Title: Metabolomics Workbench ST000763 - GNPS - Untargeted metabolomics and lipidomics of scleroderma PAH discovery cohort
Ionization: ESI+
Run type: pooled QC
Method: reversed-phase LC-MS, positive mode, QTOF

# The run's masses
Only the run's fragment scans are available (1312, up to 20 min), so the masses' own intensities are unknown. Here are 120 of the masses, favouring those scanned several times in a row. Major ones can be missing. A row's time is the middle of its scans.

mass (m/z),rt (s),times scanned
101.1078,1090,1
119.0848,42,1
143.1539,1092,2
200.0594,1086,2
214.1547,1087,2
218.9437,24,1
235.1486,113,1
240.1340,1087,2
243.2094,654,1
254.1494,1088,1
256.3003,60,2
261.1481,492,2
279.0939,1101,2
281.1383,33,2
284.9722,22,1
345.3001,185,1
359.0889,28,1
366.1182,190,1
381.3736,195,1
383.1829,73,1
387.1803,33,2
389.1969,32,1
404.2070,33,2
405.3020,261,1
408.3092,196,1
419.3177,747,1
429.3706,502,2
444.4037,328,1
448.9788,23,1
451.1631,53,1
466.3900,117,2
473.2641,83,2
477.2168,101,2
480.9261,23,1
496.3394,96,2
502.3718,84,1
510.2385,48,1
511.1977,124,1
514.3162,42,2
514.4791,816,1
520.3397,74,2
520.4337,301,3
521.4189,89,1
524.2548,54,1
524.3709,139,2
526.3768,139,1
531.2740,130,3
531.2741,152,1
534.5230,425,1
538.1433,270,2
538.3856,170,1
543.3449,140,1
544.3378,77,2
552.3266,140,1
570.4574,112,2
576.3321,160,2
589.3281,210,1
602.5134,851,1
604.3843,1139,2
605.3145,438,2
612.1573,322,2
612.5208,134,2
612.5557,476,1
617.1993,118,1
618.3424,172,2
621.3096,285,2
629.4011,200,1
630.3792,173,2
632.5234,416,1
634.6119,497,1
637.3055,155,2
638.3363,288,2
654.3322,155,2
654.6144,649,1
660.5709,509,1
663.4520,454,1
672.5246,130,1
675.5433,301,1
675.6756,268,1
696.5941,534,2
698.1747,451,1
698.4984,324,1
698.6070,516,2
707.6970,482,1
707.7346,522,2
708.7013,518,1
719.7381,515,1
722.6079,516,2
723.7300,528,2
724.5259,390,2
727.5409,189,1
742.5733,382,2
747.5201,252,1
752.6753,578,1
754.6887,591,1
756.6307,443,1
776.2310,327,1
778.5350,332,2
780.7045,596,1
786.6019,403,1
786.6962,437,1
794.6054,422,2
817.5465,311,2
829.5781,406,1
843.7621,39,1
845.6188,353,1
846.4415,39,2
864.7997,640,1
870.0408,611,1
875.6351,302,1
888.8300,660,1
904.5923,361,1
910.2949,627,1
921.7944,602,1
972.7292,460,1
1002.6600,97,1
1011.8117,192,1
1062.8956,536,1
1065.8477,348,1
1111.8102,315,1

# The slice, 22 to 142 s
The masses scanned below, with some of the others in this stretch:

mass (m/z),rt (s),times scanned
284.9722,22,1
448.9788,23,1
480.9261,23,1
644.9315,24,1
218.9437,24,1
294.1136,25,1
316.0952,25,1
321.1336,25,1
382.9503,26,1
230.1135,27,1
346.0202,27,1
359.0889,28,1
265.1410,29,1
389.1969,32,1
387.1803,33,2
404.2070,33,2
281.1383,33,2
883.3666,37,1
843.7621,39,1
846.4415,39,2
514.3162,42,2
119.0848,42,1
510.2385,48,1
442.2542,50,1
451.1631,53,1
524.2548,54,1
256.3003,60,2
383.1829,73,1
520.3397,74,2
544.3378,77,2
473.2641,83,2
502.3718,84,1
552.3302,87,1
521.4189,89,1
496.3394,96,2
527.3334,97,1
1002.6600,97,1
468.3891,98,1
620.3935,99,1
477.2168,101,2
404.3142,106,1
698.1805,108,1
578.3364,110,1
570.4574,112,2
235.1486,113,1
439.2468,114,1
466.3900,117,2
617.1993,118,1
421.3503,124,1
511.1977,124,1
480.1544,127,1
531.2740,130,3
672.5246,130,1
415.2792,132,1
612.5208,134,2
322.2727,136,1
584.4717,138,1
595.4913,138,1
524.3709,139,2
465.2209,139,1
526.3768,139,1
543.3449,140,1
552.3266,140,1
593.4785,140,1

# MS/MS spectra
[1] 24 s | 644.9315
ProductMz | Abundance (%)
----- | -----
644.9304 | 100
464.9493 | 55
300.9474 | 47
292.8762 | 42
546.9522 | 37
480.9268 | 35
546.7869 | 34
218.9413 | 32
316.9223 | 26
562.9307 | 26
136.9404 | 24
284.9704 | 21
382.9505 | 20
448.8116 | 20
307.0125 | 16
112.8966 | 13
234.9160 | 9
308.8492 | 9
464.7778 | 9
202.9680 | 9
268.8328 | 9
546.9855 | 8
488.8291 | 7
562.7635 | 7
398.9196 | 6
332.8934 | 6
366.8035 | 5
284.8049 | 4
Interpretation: Reads as inorganic or metal-containing ion.

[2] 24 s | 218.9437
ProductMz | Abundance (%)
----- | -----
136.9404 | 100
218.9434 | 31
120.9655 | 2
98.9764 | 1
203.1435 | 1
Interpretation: Reads as inorganic or metal-containing ion. A better scan would help confirm this.

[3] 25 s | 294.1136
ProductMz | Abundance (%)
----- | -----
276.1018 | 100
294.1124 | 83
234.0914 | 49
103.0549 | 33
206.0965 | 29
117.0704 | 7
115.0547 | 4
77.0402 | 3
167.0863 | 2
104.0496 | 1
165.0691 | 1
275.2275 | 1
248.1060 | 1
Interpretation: oxaprozin, C18H15NO3, [M+H]+, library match (level 2). SMILES O=C(O)CCc1nc(-c2ccccc2)c(-c2ccccc2)o1. Compound class: Organoheterocyclic compounds > Azoles.
Peak formulas, by exact mass: 294.1124 = C18H16NO3+ (precursor); 276.1018 = C18H14NO2+; 234.0914 = C16H12NO+ from *Cc1nc(-c2ccccc2)c(-c2ccccc2)o1; 206.0965 = C15H12N+; 117.0704 = C9H9+; 103.0549 = C8H7+

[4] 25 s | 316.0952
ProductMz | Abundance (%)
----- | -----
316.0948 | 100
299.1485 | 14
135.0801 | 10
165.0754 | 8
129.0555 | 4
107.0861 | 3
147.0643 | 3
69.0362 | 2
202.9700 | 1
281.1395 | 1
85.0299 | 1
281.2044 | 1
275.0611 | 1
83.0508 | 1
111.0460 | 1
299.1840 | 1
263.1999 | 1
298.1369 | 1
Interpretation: Appears at about the same time as scan 3, and the two masses fit one molecule, C18H15NO3, as [M+H]+ there and [M+Na]+ here. So this ion is probably C18H15NNaO3+.

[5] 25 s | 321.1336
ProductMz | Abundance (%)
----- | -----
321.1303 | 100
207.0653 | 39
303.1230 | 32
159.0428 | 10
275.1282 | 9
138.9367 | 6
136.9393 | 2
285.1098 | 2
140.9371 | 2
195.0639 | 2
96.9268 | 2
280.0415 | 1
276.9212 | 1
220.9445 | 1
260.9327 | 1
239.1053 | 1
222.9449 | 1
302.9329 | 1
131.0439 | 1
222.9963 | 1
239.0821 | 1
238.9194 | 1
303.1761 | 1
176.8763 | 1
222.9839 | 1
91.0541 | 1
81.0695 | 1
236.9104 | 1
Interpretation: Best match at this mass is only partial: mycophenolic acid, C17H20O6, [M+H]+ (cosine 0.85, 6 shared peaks). No formula scored well. Losses from the precursor: H2O to 303.1230, CH2O2 to 275.1282.

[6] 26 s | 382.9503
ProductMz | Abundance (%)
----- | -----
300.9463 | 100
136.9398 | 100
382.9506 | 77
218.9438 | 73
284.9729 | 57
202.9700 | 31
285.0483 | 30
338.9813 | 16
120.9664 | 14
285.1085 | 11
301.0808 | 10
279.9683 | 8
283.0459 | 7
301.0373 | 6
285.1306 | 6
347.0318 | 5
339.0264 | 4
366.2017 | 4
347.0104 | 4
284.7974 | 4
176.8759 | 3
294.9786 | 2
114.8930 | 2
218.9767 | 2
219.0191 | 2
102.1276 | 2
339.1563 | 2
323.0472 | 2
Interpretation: Reads as inorganic or metal-containing ion.

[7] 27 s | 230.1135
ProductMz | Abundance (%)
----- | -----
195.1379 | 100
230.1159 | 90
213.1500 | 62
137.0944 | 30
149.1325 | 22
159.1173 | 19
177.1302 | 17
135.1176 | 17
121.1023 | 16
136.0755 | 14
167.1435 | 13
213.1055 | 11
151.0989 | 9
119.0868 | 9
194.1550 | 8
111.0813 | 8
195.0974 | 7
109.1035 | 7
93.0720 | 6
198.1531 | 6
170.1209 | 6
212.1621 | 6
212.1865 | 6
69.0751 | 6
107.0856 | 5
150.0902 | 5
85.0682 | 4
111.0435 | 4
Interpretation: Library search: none. No formula scored well. Fragments with one fitting formula: 159.1173 C12H15+, 149.1325 C11H17+, 107.0856 C8H11+.

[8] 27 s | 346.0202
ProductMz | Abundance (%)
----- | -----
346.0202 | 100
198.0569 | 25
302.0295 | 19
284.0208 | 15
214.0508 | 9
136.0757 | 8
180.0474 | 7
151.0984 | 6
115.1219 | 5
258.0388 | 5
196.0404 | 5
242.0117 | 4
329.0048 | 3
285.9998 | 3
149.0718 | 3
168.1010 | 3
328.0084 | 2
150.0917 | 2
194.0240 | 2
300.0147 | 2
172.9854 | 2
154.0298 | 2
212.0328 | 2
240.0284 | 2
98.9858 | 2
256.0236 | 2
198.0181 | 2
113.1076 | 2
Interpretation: Reads as metal adduct ion.

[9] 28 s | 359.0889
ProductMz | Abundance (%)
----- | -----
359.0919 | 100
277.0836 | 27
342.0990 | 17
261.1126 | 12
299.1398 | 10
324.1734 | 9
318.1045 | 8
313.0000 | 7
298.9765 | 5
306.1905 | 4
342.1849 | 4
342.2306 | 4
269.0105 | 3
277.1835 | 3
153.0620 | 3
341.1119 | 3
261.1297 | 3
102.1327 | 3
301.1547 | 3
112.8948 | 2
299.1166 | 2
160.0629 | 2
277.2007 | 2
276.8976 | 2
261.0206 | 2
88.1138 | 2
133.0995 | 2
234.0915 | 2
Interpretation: Composition C17H20KO6+; not identified further. This ion alone may not settle the call.

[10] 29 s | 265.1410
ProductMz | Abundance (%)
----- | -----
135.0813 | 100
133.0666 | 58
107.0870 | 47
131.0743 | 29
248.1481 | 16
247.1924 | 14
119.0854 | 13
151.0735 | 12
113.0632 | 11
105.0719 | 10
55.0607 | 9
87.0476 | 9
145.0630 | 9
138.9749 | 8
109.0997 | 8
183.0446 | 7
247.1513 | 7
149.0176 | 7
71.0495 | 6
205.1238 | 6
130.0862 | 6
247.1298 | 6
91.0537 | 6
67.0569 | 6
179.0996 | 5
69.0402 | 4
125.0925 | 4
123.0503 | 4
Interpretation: Composition C15H21O4+; not identified further. A better scan would help confirm this.

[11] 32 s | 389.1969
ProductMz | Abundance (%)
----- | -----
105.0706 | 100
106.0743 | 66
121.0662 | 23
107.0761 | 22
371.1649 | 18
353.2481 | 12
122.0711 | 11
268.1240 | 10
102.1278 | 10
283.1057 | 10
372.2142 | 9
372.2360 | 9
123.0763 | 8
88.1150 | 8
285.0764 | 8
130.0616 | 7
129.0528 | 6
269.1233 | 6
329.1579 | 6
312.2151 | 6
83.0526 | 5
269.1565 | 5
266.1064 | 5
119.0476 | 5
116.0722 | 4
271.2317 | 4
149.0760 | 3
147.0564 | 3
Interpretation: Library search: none. No formula scored well. Fragments with one fitting formula: 105.0706 C8H9+, 102.1278 C6H16N+.

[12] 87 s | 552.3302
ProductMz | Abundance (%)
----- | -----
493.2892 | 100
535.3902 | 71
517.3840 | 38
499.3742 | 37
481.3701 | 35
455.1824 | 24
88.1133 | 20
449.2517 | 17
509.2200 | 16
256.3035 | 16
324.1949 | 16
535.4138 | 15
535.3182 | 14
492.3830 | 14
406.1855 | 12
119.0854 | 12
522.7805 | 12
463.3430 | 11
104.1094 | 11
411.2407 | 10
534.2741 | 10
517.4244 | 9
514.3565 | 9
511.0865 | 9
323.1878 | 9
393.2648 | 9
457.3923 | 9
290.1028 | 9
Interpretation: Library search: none. No formula scored well. Fragments with one fitting formula: 119.0854 C9H11+, 88.1133 C5H14N+.

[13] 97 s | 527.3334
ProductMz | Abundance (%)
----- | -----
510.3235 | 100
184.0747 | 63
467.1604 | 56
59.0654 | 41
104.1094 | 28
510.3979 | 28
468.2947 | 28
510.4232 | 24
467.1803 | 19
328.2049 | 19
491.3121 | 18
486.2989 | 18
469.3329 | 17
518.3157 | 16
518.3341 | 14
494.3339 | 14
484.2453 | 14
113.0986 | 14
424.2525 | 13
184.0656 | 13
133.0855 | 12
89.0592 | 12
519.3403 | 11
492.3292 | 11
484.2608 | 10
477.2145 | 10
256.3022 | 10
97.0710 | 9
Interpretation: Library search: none. No formula scored well. Losses from the precursor: 2 H2O to 491.3121. Fragments with one fitting formula: 89.0592 C4H9O2+.

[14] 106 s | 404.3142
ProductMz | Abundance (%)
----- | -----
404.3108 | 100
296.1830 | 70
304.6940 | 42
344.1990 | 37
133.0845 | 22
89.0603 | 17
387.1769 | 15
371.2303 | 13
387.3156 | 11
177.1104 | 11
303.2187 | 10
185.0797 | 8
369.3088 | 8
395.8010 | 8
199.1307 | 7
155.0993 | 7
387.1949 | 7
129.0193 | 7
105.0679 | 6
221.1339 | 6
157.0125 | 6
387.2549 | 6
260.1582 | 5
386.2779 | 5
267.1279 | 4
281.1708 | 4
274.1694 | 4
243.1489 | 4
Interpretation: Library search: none. No formula scored well. Fragments with one fitting formula: 129.0193 C5H5O4+, 89.0603 C4H9O2+.

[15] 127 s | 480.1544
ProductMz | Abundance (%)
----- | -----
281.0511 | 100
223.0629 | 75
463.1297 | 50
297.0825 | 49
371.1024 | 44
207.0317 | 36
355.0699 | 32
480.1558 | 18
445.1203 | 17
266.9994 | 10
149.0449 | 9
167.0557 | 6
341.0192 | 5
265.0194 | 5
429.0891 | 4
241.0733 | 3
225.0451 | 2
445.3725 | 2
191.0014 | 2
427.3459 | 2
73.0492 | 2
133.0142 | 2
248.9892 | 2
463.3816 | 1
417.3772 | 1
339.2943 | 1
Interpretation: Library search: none. No formula scored well. Losses from the precursor: NH3 to 463.1297, H2O + NH3 to 445.1203.

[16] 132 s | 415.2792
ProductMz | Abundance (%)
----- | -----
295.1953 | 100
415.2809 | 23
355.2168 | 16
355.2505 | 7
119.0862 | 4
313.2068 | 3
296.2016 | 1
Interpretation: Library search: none. Ranked ion formulas (unconfirmed): C21H39N2O6+, score 0.19.

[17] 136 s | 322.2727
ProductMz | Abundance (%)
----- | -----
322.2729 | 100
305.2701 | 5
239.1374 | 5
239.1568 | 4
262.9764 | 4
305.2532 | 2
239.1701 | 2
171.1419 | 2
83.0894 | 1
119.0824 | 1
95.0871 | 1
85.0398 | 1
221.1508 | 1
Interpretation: Composition C20H36NO2+; not identified further.

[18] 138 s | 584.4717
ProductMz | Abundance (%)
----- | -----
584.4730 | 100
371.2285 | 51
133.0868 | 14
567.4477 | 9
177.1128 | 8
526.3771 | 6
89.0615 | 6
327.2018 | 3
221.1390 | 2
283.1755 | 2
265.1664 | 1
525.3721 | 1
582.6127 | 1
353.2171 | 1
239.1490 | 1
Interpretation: [M+NH4]+ of C30H62O9; a weak lead is CCCCCCCCCCCCCCOCCOCCOCCOCCOCCOCCOCCOCCO or something close to it. Likely class: Organooxygen compounds.
Peak formulas, by exact mass: 584.4730 = C30H66NO9+ (precursor); 567.4477 = C30H63O9+; 371.2285 = C16H35O9+; 327.2018 = C14H31O8+; 283.1755 = C12H27O7+; 221.1390 = C10H21O5+; 177.1128 = C8H17O4+; 133.0868 = C6H13O3+
Ranked candidates for C30H62O9 [M+NH4]+: CCCCCCCCCCCCCCOCCOCCOCCOCCOCCOCCOCCOCCO, p=39%; CCCCCCCCCCCCC(C)OCCOCCOCCOCCOCCOCCOCCOCCO (in silico), p=5%; not listed, p=56%

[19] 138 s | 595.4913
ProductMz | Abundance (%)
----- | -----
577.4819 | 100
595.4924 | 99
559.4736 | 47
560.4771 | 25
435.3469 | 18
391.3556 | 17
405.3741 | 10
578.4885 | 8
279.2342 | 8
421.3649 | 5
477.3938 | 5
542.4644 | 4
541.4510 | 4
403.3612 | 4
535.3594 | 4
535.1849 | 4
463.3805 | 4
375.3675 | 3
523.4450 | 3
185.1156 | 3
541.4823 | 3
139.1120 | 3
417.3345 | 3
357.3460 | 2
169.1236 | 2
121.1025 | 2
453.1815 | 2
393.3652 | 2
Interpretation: Likely formula C36H66O6 ([M+H]+, ion C36H67O6+).
Peak formulas, by exact mass: 595.4924 = C36H67O6+ (precursor); 577.4819 = C36H65O5+; 560.4771 = C36H64O4+•; 559.4736 = C36H63O4+; 477.3938 = C30H53O4+; 435.3469 = C27H47O4+; 405.3741 = C27H49O2+; 391.3556 = C26H47O2+; 279.2342 = C18H31O2+

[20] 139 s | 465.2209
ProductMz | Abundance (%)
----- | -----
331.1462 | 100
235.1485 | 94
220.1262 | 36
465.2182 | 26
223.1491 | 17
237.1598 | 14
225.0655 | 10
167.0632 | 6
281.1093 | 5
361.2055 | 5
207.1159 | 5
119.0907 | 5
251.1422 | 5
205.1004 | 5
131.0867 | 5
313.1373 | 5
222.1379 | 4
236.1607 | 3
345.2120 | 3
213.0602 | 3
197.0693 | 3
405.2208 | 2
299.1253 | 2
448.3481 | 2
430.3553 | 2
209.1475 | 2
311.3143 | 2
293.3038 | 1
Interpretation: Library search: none. Ranked ion formulas (unconfirmed): C27H33N2O3S+, score 0.27.

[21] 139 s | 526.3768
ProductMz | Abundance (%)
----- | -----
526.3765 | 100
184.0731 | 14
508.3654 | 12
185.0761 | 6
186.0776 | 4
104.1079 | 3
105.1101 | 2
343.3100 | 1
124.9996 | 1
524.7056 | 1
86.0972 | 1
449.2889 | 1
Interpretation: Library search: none. No formula scored well. Losses from the precursor: H2O to 508.3654. Fragments with one fitting formula: 104.1079 C5H14NO+.

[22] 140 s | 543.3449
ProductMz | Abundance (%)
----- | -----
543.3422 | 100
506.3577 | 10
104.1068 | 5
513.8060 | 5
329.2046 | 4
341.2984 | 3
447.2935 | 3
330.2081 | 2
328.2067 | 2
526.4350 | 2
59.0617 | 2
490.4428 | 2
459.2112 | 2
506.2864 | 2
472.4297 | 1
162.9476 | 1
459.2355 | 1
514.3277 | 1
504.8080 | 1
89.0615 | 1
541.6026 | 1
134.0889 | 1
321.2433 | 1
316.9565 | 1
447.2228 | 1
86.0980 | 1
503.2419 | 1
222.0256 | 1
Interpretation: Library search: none. No formula scored well. Fragments with one fitting formula: 104.1068 C5H14NO+.

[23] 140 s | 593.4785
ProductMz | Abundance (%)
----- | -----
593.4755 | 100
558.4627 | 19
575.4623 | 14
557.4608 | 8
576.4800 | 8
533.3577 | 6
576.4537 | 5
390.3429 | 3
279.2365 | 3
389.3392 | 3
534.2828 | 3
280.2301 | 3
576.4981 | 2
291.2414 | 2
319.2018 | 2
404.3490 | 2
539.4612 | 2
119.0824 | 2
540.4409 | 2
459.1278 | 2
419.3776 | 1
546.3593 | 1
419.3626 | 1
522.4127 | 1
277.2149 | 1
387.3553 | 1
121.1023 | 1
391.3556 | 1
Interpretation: Composition C36H65O6+; not identified further. A better scan would help confirm this.

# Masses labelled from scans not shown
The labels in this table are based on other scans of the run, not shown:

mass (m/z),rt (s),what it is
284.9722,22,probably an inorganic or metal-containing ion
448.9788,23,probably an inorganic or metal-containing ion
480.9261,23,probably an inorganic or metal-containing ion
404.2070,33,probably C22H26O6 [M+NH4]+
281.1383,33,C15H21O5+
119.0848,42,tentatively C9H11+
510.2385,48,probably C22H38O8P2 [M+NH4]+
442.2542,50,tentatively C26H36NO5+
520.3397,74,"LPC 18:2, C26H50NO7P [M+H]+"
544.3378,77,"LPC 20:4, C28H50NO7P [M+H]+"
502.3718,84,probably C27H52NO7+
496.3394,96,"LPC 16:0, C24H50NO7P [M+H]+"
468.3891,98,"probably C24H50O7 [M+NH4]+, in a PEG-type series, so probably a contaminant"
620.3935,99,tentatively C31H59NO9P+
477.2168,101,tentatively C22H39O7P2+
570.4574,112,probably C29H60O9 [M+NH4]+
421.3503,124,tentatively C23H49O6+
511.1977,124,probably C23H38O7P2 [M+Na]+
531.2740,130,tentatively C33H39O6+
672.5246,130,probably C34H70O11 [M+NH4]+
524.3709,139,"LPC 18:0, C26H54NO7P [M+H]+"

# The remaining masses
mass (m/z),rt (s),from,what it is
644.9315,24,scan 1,probably an inorganic or metal-containing ion
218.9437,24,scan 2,probably an inorganic or metal-containing ion
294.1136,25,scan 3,"putatively oxaprozin, C18H15NO3 [M+H]+"
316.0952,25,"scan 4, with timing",probably [M+Na]+ of the molecule that gives 294.1136 (putatively oxaprozin)
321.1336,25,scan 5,not assigned
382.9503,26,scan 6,probably an inorganic or metal-containing ion
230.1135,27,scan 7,not assigned
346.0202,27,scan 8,probably a metal adduct ion
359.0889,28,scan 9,probably C17H20KO6+
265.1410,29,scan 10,probably C15H21O4+
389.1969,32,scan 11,not assigned
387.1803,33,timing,probably [M+H]+ of the molecule that gives 404.2070 (C22H26O6)
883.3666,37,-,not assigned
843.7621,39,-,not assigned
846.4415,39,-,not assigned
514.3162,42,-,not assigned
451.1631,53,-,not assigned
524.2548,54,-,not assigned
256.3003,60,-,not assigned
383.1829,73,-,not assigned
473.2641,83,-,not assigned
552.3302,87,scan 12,not assigned
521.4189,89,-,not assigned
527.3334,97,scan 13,not assigned
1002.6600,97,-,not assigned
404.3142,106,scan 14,not assigned
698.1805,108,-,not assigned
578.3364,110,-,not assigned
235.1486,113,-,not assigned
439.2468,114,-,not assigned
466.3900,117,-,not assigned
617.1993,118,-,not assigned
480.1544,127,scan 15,not assigned
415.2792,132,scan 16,not assigned
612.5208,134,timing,probably [M+NH4]+ of the molecule that gives 595.4913 (C36H66O6)
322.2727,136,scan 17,probably C20H36NO2+
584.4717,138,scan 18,"tentatively CCCCCCCCCCCCCCOCCOCCOCCOCCOCCOCCOCCOCCO or an isomer, C30H62O9 [M+NH4]+, usually a lab contaminant"
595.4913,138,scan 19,probably C36H66O6 [M+H]+
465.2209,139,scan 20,not assigned
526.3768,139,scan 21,not assigned
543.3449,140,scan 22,not assigned
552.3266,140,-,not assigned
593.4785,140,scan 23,probably C36H65O6+

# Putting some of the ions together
- At 25 s, 2 masses probably come from one molecule, putatively oxaprozin (C18H15NO3): 294.1136 [M+H]+ and 316.0952 [M+Na]+.
- At 33 s, 2 masses probably come from one molecule, C22H26O6: 404.2070 [M+NH4]+ and 387.1803 [M+H]+.
- At 138 s, 2 masses probably come from one molecule, C36H66O6: 595.4913 [M+H]+ and 612.5208 [M+NH4]+.